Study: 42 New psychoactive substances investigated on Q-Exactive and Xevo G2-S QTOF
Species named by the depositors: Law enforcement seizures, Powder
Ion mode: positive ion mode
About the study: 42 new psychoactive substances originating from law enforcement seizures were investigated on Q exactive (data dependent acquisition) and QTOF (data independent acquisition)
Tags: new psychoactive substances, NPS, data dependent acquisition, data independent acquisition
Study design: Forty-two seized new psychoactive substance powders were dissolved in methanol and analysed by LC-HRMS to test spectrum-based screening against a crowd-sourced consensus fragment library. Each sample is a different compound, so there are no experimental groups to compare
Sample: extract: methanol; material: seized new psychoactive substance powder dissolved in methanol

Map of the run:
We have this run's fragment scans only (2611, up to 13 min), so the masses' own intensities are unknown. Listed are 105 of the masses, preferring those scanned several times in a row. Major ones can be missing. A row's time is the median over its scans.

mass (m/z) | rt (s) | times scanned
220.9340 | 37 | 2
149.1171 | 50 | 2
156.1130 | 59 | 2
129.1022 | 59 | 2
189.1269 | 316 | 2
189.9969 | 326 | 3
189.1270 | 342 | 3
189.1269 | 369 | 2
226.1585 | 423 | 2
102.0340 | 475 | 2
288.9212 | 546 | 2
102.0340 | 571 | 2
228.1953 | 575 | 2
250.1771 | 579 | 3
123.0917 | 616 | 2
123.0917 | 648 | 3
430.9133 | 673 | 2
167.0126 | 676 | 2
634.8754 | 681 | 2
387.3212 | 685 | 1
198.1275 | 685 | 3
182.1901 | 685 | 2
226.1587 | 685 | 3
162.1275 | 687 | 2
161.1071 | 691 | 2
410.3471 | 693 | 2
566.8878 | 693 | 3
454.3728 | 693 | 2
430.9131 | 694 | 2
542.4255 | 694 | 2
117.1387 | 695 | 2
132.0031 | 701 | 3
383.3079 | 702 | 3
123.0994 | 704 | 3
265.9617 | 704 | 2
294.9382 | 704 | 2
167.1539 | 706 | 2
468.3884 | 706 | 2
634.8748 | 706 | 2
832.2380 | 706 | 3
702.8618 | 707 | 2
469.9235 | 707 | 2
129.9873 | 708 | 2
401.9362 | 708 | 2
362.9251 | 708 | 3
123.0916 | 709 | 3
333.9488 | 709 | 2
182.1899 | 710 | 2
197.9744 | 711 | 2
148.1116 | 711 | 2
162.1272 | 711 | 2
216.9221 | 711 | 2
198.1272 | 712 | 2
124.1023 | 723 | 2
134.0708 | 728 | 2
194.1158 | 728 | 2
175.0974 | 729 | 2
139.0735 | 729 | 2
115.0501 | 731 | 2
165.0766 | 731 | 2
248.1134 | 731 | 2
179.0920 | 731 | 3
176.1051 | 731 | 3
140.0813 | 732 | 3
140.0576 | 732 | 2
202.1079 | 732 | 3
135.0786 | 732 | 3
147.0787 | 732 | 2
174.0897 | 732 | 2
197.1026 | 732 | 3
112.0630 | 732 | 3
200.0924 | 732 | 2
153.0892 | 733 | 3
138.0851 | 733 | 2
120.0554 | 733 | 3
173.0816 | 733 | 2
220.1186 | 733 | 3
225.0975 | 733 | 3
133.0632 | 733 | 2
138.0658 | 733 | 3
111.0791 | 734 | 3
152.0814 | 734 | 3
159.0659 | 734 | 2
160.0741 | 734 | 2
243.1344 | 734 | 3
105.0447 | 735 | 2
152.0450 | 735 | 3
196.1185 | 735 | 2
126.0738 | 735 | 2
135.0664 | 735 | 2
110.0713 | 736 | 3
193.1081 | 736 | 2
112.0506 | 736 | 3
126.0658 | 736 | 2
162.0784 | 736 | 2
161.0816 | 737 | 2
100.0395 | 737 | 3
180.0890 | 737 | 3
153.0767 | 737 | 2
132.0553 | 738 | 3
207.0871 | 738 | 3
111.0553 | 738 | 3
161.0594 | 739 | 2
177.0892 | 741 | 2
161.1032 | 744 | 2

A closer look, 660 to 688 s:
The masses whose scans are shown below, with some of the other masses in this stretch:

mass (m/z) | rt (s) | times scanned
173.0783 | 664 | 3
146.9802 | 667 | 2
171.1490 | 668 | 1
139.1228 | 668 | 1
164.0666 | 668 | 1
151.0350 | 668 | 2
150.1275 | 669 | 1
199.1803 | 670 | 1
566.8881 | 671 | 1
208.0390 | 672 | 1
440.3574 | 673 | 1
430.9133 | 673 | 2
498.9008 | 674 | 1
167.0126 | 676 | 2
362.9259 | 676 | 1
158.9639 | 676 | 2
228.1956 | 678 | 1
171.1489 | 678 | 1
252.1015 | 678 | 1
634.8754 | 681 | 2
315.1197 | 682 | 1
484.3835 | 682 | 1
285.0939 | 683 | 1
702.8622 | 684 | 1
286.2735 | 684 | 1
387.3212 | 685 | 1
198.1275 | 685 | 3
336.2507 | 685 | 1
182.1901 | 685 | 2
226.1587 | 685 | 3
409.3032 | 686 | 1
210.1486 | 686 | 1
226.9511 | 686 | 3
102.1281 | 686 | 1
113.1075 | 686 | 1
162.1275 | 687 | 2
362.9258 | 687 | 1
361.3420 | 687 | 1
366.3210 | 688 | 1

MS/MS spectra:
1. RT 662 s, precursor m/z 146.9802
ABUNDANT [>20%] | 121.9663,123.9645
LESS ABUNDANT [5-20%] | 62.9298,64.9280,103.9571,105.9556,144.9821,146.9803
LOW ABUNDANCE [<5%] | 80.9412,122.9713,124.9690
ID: Reads as inorganic or metal-containing ion.

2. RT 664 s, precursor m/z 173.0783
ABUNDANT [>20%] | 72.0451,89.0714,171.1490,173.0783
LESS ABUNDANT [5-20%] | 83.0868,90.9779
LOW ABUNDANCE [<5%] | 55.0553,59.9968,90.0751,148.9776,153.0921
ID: The ion is C6H14NaO4+. This ion alone may not settle the call. Some main peaks are unassigned, so the spectrum may be mixed.

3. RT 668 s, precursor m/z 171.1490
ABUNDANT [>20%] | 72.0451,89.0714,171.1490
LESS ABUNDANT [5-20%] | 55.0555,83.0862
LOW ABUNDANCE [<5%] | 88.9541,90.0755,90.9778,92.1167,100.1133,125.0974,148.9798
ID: Ion C9H19N2O+, likely [M+H]+ of C9H18N2O; structure open.
Chance of each structure for C9H18N2O [M+H]+: 0.28 3-Cyclohexyl-1,1-dimethylurea, CN(C)C(=O)NC1CCCCC1 | 0.72 not listed

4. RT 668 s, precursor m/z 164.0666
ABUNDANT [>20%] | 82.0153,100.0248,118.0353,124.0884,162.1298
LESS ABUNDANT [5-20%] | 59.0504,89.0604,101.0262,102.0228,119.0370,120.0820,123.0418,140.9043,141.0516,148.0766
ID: Reads as magnesium adduct ion (MgC6H10N3O+). A better scan would help confirm this.

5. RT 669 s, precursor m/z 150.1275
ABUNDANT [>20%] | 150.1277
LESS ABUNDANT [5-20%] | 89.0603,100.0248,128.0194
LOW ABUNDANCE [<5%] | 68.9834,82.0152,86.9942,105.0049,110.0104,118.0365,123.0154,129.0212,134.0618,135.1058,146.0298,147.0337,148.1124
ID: Best ion formula, uncertain: C10H16N+. A better scan would help confirm this.

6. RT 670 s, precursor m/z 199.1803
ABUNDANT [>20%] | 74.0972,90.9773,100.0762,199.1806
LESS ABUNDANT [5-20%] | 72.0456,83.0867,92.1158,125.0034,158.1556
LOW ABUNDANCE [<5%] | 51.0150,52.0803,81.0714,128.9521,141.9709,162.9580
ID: Best ion formula, uncertain: C11H23N2O+.
Chance of each structure for C11H22N2O [M+H]+: 0.49 3-cyclohexyl-1,1-diethylurea, CCN(CC)C(=O)NC1CCCCC1 | 0.51 not listed

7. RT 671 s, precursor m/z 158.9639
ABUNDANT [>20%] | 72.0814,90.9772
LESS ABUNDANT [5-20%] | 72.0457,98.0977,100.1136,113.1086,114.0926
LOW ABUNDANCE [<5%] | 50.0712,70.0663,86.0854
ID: No annotation.

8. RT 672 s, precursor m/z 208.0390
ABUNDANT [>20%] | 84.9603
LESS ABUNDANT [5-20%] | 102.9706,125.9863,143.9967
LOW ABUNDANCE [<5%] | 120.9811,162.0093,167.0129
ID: Reads as calcium adduct ion (CaC7H10N3O2+).

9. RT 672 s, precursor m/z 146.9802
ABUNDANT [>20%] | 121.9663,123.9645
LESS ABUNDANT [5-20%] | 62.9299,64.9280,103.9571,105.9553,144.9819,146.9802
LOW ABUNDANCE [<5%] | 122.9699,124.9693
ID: Reads as inorganic or metal-containing ion.

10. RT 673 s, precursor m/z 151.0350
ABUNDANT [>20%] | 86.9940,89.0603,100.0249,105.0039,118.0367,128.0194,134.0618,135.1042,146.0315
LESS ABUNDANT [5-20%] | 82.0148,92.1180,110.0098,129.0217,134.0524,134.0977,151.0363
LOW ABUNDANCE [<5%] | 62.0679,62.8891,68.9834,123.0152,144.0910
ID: Reads as magnesium adduct ion (MgC5H7N2O2+). A better scan would help confirm this.

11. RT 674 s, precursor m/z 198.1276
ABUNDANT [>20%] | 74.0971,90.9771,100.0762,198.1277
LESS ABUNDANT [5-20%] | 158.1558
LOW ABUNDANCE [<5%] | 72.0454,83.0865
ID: By mass alone: 74.0971 C4H12N+.

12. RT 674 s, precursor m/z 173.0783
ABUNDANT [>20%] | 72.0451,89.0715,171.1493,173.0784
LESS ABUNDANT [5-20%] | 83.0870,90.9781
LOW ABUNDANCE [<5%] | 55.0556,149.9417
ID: The ion is C6H14NaO4+. This ion alone may not settle the call. Some main peaks are unassigned, so the spectrum may be mixed.

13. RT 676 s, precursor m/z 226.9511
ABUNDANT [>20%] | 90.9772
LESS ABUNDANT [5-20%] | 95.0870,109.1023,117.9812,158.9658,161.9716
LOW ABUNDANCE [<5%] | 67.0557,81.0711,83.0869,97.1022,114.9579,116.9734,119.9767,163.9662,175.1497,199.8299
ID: Reads as salt cluster ion.

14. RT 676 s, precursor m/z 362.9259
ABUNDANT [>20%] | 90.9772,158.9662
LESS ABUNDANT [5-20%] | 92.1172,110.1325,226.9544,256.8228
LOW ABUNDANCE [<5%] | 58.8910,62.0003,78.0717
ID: Reads as salt cluster ion.

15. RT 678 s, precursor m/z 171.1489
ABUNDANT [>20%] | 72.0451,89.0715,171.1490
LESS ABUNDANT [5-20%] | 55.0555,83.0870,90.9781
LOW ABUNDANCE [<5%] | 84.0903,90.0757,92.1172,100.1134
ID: Assigned ions: 89.0715 C3H9N2O+, 83.0870 C6H11+, 72.0451 C3H6NO+. Ion C9H19N2O+, likely [M+H]+ of C9H18N2O; structure open.
Chance of each structure for C9H18N2O [M+H]+: 0.28 3-Cyclohexyl-1,1-dimethylurea, CN(C)C(=O)NC1CCCCC1 | 0.72 not listed

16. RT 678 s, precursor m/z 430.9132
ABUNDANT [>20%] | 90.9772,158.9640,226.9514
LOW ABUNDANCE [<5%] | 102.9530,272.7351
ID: Reads as salt cluster ion.

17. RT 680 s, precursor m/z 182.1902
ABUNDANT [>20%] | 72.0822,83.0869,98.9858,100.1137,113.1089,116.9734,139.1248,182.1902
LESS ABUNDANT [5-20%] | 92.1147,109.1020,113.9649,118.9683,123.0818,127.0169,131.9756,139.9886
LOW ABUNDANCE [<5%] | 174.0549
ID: The ion is C12H24N+.

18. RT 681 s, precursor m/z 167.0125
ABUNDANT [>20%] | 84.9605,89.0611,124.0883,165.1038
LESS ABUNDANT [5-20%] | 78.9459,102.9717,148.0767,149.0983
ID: Reads as calcium adduct ion (CaC5H7N2O2+). A better scan would help confirm this.

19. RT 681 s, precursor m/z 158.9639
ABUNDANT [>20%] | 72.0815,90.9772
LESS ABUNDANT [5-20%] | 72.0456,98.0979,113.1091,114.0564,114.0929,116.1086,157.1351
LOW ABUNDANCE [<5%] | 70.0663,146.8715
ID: No annotation.

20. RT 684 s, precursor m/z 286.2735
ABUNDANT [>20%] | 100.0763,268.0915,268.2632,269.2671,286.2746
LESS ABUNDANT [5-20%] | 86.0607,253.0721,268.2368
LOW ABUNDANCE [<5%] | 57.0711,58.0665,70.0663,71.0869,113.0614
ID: Ion C17H36NO2+, likely [M+H]+ of C17H35NO2; structure open.

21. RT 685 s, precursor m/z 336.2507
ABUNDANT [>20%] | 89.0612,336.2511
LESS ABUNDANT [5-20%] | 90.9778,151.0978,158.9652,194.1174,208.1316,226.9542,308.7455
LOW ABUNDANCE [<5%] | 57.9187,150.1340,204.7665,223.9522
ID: The ion is C18H35NNaO3+. This ion alone may not settle the call.

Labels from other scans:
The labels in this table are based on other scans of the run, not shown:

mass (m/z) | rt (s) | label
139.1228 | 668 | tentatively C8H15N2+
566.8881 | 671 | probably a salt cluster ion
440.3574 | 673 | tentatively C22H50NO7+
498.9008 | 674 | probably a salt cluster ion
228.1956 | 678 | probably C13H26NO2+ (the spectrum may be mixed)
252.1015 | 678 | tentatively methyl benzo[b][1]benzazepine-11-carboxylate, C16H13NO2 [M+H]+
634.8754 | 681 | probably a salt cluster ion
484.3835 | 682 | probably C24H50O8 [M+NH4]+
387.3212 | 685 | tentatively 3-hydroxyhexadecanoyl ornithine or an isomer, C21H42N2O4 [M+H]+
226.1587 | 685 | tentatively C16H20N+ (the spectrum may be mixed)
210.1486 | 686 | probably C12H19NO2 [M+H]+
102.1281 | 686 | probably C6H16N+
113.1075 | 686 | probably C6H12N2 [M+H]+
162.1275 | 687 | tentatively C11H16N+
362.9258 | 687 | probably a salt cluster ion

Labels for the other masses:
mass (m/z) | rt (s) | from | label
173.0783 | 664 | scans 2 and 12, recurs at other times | probably C6H14NaO4+ (the spectrum may be mixed) (perhaps background, or a peak's tail)
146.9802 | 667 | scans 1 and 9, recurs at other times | probably an inorganic or metal-containing ion (perhaps background, or a peak's tail)
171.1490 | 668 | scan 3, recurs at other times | probably C9H18N2O [M+H]+ (perhaps background, or a peak's tail)
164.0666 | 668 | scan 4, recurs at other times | probably a magnesium adduct ion (perhaps background, or a peak's tail)
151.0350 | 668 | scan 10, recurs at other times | probably a magnesium adduct ion (perhaps background, or a peak's tail)
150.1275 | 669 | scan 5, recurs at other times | tentatively C10H16N+ (perhaps background, or a peak's tail)
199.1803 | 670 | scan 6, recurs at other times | tentatively C11H23N2O+ (perhaps background, or a peak's tail)
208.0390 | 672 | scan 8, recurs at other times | probably a calcium adduct ion (perhaps background, or a peak's tail)
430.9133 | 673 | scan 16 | probably a salt cluster ion
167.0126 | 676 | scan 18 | probably a calcium adduct ion
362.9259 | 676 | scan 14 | probably a salt cluster ion
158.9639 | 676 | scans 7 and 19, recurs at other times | not assigned (perhaps background, or a peak's tail)
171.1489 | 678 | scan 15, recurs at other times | probably C9H18N2O [M+H]+ (perhaps background, or a peak's tail)
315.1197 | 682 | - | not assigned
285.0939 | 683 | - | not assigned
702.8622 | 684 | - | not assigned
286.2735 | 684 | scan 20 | probably C17H35NO2 [M+H]+
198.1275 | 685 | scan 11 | not assigned
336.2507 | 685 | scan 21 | probably C18H35NNaO3+
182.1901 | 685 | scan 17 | probably C12H24N+
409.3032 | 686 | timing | probably [M+Na]+ of the molecule that gives 387.3212 (tentatively 3-hydroxyhexadecanoyl ornithine or an isomer)
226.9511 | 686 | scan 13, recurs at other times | probably a salt cluster ion (perhaps background, or a peak's tail)
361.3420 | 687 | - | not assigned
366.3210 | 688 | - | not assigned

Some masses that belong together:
- At 685 s, 2 masses probably come from one molecule, tentatively 3-hydroxyhexadecanoyl ornithine or an isomer (C21H42N2O4): 387.3212 [M+H]+ and 409.3032 [M+Na]+.